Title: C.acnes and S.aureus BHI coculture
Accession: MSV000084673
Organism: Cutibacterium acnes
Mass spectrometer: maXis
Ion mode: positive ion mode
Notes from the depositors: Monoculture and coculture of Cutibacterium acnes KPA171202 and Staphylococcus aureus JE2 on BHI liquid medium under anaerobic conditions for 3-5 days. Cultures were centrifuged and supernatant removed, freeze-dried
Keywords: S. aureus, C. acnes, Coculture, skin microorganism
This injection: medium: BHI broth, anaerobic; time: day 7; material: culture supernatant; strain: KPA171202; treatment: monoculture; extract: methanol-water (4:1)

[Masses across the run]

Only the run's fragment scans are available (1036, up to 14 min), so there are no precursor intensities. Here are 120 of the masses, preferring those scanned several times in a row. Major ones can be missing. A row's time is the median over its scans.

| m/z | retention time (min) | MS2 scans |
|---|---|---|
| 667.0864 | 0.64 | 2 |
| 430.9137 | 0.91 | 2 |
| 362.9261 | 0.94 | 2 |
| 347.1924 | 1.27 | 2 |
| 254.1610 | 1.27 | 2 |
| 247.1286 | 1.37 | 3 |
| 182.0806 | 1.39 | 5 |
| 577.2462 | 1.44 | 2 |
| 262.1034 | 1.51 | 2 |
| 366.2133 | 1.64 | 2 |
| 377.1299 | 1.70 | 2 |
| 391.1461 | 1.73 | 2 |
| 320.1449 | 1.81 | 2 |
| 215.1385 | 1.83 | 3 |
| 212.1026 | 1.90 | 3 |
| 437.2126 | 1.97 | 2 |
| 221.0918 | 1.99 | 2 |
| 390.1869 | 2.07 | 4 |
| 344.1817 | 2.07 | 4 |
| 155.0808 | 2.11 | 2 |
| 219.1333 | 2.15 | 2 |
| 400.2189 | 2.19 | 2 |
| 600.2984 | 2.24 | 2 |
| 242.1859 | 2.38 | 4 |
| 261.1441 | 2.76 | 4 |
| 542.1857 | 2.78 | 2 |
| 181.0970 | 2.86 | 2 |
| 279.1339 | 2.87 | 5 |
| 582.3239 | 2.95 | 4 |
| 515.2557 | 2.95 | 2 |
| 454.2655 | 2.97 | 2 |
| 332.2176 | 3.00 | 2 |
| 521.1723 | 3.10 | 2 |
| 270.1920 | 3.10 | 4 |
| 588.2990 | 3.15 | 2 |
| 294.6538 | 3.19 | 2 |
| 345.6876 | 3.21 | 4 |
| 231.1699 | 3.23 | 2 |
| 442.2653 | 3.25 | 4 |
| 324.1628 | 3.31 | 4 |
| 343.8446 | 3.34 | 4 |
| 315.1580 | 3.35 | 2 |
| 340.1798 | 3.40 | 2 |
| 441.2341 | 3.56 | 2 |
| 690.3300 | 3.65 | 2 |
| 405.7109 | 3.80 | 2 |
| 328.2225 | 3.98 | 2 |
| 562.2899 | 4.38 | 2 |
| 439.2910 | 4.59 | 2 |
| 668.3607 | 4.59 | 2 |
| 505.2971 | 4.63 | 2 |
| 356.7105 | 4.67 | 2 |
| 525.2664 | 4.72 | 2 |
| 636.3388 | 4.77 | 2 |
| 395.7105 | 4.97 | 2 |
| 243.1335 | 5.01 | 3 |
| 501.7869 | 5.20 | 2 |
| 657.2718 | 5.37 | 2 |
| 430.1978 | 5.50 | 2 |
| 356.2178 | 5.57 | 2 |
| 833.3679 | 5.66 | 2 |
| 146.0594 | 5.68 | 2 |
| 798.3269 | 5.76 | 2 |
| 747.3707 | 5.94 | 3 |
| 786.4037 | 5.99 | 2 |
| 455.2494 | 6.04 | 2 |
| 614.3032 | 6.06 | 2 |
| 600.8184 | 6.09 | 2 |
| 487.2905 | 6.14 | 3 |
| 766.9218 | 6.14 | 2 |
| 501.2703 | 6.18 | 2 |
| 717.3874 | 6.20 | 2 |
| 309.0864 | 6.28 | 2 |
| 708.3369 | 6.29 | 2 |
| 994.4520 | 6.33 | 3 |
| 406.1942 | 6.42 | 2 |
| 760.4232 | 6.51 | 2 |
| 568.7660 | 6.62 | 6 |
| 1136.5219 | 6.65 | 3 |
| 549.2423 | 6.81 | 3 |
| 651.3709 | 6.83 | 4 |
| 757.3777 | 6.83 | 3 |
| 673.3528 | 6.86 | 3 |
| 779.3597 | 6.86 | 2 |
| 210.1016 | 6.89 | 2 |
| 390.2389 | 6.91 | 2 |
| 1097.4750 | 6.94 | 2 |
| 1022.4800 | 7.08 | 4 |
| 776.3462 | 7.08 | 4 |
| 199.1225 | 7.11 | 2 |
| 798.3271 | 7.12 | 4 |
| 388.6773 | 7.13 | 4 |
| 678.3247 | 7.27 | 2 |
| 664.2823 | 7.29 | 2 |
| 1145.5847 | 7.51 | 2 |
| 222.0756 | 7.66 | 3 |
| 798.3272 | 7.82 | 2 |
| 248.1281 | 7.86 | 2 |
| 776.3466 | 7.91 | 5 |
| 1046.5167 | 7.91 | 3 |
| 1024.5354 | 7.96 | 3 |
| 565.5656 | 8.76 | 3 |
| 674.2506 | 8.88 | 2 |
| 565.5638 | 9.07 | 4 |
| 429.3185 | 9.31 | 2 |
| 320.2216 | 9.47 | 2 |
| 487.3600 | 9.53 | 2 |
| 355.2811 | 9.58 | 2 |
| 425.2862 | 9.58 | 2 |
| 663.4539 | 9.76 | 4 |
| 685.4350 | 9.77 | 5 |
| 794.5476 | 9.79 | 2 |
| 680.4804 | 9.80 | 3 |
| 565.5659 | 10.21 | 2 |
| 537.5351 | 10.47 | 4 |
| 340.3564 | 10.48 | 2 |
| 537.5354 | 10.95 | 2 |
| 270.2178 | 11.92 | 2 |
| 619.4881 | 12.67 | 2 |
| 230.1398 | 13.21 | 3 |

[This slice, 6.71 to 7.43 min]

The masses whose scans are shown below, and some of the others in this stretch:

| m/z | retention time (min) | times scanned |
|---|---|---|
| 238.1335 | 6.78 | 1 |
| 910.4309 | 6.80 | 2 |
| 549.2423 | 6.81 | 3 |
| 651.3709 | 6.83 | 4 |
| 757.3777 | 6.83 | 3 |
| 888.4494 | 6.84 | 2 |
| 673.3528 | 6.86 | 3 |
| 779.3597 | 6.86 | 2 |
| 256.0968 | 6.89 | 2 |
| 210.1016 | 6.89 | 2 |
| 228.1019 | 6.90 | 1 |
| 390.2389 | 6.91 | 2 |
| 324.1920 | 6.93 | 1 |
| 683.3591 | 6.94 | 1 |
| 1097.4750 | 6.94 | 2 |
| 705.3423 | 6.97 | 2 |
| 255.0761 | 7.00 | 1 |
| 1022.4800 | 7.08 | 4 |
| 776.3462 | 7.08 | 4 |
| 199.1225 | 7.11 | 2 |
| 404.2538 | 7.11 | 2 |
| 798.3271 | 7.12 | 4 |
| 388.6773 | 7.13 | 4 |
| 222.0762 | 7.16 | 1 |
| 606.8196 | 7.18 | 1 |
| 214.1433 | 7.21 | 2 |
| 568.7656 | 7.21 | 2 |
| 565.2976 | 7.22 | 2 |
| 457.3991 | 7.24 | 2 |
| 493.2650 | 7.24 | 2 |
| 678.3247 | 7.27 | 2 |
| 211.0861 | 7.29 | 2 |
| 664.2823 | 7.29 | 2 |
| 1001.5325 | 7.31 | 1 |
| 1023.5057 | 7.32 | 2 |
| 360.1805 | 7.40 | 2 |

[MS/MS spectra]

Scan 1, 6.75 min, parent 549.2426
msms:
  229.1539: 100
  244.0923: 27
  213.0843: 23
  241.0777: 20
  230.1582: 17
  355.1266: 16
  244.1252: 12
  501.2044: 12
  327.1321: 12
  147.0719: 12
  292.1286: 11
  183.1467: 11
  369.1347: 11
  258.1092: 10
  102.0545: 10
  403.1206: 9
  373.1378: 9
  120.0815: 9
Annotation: Small ions: 102.0545 C4H8NO2+. Formula: undetermined. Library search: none.

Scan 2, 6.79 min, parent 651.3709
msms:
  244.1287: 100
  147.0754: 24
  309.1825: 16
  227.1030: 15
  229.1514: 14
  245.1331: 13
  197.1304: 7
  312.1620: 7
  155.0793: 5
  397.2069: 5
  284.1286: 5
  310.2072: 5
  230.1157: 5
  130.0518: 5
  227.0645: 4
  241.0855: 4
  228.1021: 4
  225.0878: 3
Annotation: Likely formula C31H50N6O9 ([M+H]+, ion C31H51N6O9+).
Peaks: 397.2069 C18H29N4O6+; 310.2072 C11H28N5O5+; 309.1825 C21H25O2+; 244.1287 C10H18N3O4+; 230.1157 C14H16NO2+; 227.1030 C11H11N6+; 147.0754 C5H11N2O3+

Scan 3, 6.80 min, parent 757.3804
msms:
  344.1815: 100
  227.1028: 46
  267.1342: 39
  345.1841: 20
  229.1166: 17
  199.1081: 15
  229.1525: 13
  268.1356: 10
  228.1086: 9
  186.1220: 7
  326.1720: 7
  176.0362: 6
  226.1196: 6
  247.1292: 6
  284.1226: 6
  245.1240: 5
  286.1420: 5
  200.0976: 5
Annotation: Best ion formula, uncertain: C37H53N6O11+.
Peaks: 286.1420 C17H20NO3+; 284.1226 C12H18N3O5+; 267.1342 C14H15N6+; 247.1292 C11H15N6O+; 245.1240 C9H17N4O4+; 229.1166 C10H17N2O4+; 227.1028 C11H11N6+; 186.1220 C8H16N3O2+

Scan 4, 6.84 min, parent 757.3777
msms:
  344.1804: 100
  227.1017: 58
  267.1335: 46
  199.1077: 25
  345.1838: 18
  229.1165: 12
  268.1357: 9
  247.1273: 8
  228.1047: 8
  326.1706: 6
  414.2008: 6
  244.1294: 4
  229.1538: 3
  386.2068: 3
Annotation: Best ion formula, uncertain: C37H53N6O11+.
Peaks: 414.2008 C22H28N3O5+; 344.1804 C15H26N3O6+; 247.1273 C10H19N2O5+; 229.1165 C10H17N2O4+; 227.1017 C10H15N2O4+; 199.1077 C9H15N2O3+

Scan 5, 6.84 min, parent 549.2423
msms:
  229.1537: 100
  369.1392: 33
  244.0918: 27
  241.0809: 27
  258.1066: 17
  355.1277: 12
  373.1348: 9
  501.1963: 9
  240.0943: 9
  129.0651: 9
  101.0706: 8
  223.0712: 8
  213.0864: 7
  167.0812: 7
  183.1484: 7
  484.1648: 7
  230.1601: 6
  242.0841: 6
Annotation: Small ions: 129.0651 C5H9N2O2+, 101.0706 C4H9N2O+. Formula: undetermined. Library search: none.

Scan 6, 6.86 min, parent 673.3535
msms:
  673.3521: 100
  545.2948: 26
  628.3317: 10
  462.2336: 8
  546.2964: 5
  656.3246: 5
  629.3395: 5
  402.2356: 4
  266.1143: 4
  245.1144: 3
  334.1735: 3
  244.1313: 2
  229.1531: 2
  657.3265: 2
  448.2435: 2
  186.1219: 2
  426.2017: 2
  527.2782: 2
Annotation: Comes out with scan 2, and together they fit one molecule, C31H50N6O9, as [M+H]+ there and [M+Na]+ here. The ion is then C31H50N6NaO9+.
Peaks: 673.3521 precursor; 656.3246 C31H47N5NaO9+; 629.3395 C30H48N5NaO8+•; 628.3317 C30H47N5NaO8+; 545.2948 C28H41N4O7+; 266.1143 C15H17NNaO2+; 244.1313 C15H18NO2+; 229.1531 C11H21N2O3+

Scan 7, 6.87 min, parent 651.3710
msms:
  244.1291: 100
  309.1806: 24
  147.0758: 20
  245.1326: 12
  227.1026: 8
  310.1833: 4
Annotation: Composition C31H51N6O9+; not identified further.
Peaks: 147.0758 C5H11N2O3+

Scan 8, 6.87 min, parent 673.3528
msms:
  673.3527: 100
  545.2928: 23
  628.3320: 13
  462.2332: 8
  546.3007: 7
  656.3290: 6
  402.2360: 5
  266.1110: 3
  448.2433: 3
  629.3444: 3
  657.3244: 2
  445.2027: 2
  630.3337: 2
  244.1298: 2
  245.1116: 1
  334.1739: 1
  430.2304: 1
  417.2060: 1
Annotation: Elutes with scan 2, and the two masses fit one molecule, C31H50N6O9, as [M+H]+ there and [M+Na]+ here. That would make the ion C31H50N6NaO9+.
Peaks: 673.3527 precursor; 334.1739 C17H24N3O4+; 244.1298 C13H19NNaO2+

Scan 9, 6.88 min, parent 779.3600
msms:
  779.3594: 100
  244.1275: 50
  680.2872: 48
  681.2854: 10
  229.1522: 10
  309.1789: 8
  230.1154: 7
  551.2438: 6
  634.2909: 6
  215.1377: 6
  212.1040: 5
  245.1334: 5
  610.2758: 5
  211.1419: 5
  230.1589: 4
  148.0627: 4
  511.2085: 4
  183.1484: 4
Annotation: Best ion formula, uncertain: C37H52N6NaO11+. Another ion of the same compound would help confirm this.
Peaks: 779.3594 precursor; 634.2909 C29H45N3NaO11+; 244.1275 C10H18N3O4+; 215.1377 C10H19N2O3+; 212.1040 C12H15NNaO+; 183.1484 C10H19N2O+

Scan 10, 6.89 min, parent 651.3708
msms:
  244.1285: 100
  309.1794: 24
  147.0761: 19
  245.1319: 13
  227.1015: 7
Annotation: Composition C31H51N6O9+; not identified further.
Peaks: 244.1285 C10H18N3O4+; 227.1015 C10H15N2O4+; 147.0761 C5H11N2O3+

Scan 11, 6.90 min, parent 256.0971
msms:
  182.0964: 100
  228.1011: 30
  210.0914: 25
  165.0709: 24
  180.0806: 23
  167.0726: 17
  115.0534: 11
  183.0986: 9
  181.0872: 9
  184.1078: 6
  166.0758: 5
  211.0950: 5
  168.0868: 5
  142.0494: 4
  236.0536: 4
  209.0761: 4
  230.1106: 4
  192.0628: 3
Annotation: [M+H]+ of C15H13NO3; best candidate, uncertain: O=Cc1ccc2n1C(Cc1ccccc1)C(=O)OC2.
Ranked candidates for C15H13NO3 [M+H]+: O=Cc1ccc2n1C(Cc1ccccc1)C(=O)OC2 0.61; O=C(O)Cc1cc2c([nH]1)C(=O)c1ccccc1CC2 0.04; not listed 0.35
Peaks: 228.1011 C14H14NO2+; 182.0964 C13H12N+; 180.0806 C13H10N+; 167.0726 C12H9N+•; 142.0494 C6H8NO3+; 115.0534 C9H7+

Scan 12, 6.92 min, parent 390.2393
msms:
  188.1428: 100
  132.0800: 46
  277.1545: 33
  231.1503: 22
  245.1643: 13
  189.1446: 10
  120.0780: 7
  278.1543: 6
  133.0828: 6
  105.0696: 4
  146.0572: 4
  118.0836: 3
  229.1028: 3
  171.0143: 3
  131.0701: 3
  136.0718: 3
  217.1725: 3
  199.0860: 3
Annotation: Best ion formula, uncertain: C21H32N3O4+.
Peaks: 277.1545 C15H21N2O3+; 245.1643 C15H21N2O+; 188.1428 C13H18N+; 132.0800 C9H10N+

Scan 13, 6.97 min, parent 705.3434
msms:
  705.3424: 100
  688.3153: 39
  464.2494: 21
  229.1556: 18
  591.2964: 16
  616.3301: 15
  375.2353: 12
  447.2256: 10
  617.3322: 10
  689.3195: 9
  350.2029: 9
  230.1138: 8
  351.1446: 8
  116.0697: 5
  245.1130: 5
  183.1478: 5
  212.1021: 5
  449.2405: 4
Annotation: Mass differences fit NH3 to 688.3153. Small ions: 116.0697 C5H10NO2+. Formula: undetermined. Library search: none.

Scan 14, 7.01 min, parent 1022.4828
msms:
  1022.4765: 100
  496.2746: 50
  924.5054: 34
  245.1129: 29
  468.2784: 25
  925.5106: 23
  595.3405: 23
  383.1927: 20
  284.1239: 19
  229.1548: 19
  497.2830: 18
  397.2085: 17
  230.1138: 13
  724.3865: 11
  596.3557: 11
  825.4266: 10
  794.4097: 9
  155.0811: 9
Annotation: Mass differences fit H3PO4 to 924.5054. Small ions: 155.0811 C7H11N2O2+. Formula: undetermined. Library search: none.

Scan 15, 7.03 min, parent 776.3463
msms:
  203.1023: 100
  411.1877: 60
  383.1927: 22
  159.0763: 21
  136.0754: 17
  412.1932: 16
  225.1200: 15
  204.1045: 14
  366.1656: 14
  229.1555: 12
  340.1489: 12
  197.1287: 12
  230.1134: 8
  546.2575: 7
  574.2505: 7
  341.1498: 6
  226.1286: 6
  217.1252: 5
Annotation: Likely formula C35H49N7O13 ([M+H]+, ion C35H50N7O13+).
Ranked candidates for C35H49N7O13 [M+H]+: CC(C)CC(NC(=O)C1CCC(=O)N1)C(=O)NC(CC(=O)O)C(=O)NC(C)C(=O)NC(Cc1ccc(O)cc1)C(=O)N1CCCC1C(=O)NC(CO)C(=O)O (in silico) 0.10; not listed 0.90
Peaks: 341.1498 C20H17N6+; 229.1555 C14H19N3+•; 226.1286 C9H16N5O2+; 159.0763 C6H11N2O3+; 136.0754 C8H10NO+

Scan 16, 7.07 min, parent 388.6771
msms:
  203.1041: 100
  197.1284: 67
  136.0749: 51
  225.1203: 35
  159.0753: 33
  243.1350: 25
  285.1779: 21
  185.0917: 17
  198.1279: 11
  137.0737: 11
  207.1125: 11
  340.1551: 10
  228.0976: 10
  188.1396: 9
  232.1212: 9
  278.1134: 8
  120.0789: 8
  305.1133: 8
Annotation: Small ions: 159.0753 C6H11N2O3+, 136.0749 C8H10NO+. Commonly read as 136.0749 (tyrosine immonium), though other structures fit. Formula: undetermined. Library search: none.

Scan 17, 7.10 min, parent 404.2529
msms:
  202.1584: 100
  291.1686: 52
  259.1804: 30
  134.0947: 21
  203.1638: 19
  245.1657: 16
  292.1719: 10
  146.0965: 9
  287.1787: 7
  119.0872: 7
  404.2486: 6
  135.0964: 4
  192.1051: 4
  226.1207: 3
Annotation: Small ions: 146.0965 C10H12N+. Ranked ion formulas (unconfirmed): C18H40NNaO5P+ 0.13. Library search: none.

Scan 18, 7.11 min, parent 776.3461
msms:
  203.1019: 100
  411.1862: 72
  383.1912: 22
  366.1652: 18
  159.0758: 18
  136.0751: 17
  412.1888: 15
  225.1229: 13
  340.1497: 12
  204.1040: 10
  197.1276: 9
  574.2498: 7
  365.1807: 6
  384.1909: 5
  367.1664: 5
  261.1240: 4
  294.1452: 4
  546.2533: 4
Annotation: Likely formula C35H49N7O13 ([M+H]+, ion C35H50N7O13+).
Ranked candidates for C35H49N7O13 [M+H]+: CC(C)CC(NC(=O)C1CCC(=O)N1)C(=O)NC(CC(=O)O)C(=O)NC(C)C(=O)NC(Cc1ccc(O)cc1)C(=O)N1CCCC1C(=O)NC(CO)C(=O)O (in silico) 0.10; not listed 0.90
Peaks: 411.1862 C18H27N4O7+; 365.1807 C17H25N4O5+; 294.1452 C15H16N7+; 225.1229 C11H17N2O3+; 203.1019 C8H15N2O4+; 197.1276 C10H17N2O2+; 159.0758 C6H11N2O3+; 136.0751 C8H10NO+

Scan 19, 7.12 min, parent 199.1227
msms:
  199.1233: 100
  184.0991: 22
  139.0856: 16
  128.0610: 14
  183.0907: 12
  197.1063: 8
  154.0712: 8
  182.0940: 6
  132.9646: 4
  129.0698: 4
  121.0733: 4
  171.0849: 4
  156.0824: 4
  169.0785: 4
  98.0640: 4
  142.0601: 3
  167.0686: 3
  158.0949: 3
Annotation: Composition C13H15N2+; not identified further. This scan alone may not settle the call.

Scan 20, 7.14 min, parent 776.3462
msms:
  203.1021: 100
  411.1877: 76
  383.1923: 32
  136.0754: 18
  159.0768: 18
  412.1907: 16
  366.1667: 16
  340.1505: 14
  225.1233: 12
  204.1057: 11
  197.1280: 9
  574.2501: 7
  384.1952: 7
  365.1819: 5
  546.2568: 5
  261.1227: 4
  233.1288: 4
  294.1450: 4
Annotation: Likely formula C35H49N7O13 ([M+H]+, ion C35H50N7O13+).
Ranked candidates for C35H49N7O13 [M+H]+: CC(C)CC(NC(=O)C1CCC(=O)N1)C(=O)NC(CC(=O)O)C(=O)NC(C)C(=O)NC(Cc1ccc(O)cc1)C(=O)N1CCCC1C(=O)NC(CO)C(=O)O (in silico) 0.10; not listed 0.90
Peaks: 340.1505 C16H18N7O2+; 225.1233 C11H17N2O3+; 197.1280 C10H17N2O2+; 136.0754 C8H10NO+

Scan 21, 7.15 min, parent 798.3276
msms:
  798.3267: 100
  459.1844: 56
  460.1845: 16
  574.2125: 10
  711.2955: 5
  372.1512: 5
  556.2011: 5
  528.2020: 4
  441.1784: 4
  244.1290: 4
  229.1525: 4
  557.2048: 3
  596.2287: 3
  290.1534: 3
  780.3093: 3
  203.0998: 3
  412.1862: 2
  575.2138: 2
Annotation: Elutes with scan 15, and the two masses fit one molecule, C35H49N7O13, as [M+H]+ there and [M+Na]+ here. The ion is then C35H49N7NaO13+.

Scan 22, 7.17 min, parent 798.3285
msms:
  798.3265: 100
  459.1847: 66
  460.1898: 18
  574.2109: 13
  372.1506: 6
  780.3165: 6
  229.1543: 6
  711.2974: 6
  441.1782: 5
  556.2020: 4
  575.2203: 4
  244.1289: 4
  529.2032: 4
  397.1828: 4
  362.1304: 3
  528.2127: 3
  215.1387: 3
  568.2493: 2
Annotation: Elutes with scan 15, and the two masses fit one molecule, C35H49N7O13, as [M+H]+ there and [M+Na]+ here. So this ion is probably C35H49N7NaO13+.
Peaks: 798.3265 precursor; 780.3165 C35H47N7NaO12+; 711.2974 C34H43N6O11+

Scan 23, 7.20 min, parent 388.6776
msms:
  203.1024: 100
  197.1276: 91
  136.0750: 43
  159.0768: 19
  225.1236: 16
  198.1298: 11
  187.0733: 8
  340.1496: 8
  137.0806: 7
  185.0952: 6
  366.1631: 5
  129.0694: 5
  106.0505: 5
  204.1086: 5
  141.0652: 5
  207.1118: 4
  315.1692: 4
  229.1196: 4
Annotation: Small ions: 136.0750 C8H10NO+, 129.0694 C10H9+. Commonly read as 136.0750 (tyrosine immonium), though other structures fit. Formula: undetermined. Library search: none.

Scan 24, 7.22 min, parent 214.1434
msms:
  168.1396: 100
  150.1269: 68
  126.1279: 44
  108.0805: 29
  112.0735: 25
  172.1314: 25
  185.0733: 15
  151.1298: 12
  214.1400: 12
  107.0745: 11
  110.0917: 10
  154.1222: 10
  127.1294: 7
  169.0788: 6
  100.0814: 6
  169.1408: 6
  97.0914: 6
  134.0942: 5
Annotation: Best ion formula, uncertain: C11H20NO3+. The call may need more than this one scan.

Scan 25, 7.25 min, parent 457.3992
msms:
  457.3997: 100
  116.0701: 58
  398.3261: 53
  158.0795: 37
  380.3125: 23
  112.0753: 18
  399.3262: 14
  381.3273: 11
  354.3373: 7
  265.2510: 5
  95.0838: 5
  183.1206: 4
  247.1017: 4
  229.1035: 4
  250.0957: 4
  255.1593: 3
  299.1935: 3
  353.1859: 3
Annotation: Composition C26H53N2O4+; not identified further. This scan alone may not settle the call.
Peaks: 457.3997 precursor; 398.3261 C23H44NO4+; 380.3125 C23H42NO3+; 265.2510 C18H33O+; 158.0795 C7H12NO3+; 116.0701 C5H10NO2+; 112.0753 C6H10NO+

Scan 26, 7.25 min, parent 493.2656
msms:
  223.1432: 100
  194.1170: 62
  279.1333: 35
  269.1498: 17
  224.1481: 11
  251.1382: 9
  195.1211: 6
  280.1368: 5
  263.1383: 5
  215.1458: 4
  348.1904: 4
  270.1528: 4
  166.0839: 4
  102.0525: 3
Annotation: Likely formula C24H36N4O7 ([M+H]+, ion C24H37N4O7+).
Peaks: 348.1904 C18H26N3O4+; 279.1333 C14H19N2O4+; 263.1383 C14H19N2O3+; 251.1382 C13H19N2O3+; 223.1432 C12H19N2O2+; 194.1170 C11H16NO2+

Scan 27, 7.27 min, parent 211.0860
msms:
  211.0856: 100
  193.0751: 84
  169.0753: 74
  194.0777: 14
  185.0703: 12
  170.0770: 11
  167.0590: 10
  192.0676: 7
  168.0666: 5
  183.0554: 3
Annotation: C13H10N2O, seen as [M+H]+. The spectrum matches 1-acetyl beta carboline, CC(=O)c1nccc2c1[nH]c1ccccc12 (MSI level 2).
Peaks: 211.0856 precursor; 193.0751 C13H9N2+; 185.0703 C11H9N2O+; 169.0753 C11H9N2+; 167.0590 C11H7N2+

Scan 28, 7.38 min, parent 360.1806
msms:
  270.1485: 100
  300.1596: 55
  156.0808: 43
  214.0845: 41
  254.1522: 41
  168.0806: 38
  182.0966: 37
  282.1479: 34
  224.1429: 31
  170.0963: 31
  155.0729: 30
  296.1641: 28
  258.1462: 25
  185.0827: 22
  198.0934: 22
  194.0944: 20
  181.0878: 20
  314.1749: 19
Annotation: Likely formula C20H25NO5 ([M+H]+, ion C20H26NO5+).
Peaks: 314.1749 C19H24NO3+; 296.1641 C19H22NO2+; 282.1479 C18H20NO2+; 270.1485 C17H20NO2+; 254.1522 C17H20NO+; 224.1429 C16H18N+; 214.0845 C13H12NO2+; 185.0827 C12H11NO+•; 182.0966 C13H12N+; 181.0878 C13H11N+•; 170.0963 C12H12N+; 168.0806 C12H10N+; 156.0808 C11H10N+; 155.0729 C11H9N+•

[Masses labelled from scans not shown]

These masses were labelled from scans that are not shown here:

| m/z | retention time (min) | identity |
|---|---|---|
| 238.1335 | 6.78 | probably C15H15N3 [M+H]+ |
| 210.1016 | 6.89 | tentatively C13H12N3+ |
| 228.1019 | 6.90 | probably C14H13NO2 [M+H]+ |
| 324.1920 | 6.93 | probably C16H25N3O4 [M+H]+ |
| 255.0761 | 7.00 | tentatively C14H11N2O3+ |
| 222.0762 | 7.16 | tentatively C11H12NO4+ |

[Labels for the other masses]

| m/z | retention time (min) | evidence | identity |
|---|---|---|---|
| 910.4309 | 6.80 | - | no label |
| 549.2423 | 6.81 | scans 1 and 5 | no label |
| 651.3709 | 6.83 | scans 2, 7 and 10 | probably C31H50N6O9 [M+H]+ |
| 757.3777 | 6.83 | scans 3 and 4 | tentatively C37H53N6O11+ |
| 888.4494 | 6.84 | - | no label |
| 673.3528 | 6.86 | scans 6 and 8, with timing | probably [M+Na]+ of the molecule that gives 651.3709 (C31H50N6O9) |
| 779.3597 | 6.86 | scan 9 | tentatively C37H52N6NaO11+ |
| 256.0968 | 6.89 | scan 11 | tentatively O=Cc1ccc2n1C(Cc1ccccc1)C(=O)OC2, C15H13NO3 [M+H]+ |
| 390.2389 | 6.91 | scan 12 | tentatively C21H32N3O4+ |
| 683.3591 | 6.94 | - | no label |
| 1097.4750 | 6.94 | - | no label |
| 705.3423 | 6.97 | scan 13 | no label |
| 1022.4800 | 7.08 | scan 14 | no label |
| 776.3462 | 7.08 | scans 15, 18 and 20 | probably C35H49N7O13 [M+H]+ |
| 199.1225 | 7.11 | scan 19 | probably C13H15N2+ |
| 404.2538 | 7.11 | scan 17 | no label |
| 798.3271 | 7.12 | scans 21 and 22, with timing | probably [M+Na]+ of the molecule that gives 776.3462 (C35H49N7O13) |
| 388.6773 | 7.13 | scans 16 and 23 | no label |
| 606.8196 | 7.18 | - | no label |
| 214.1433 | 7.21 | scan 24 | tentatively C11H20NO3+ |
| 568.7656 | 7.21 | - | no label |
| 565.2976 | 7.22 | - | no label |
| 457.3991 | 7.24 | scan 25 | probably C26H53N2O4+ |
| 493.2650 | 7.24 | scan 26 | probably C24H36N4O7 [M+H]+ |
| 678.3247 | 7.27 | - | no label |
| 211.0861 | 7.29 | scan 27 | putatively 1-acetyl beta carboline, C13H10N2O [M+H]+ |
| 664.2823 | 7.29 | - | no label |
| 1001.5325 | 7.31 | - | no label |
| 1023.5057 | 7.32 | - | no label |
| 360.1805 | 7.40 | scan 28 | probably C20H25NO5 [M+H]+ |

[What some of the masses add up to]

- At 6.83 min, 2 masses probably come from one molecule, C31H50N6O9: 651.3709 [M+H]+ and 673.3528 [M+Na]+.
- At 7.08 min, 2 masses probably come from one molecule, C35H49N7O13: 776.3462 [M+H]+ and 798.3271 [M+Na]+.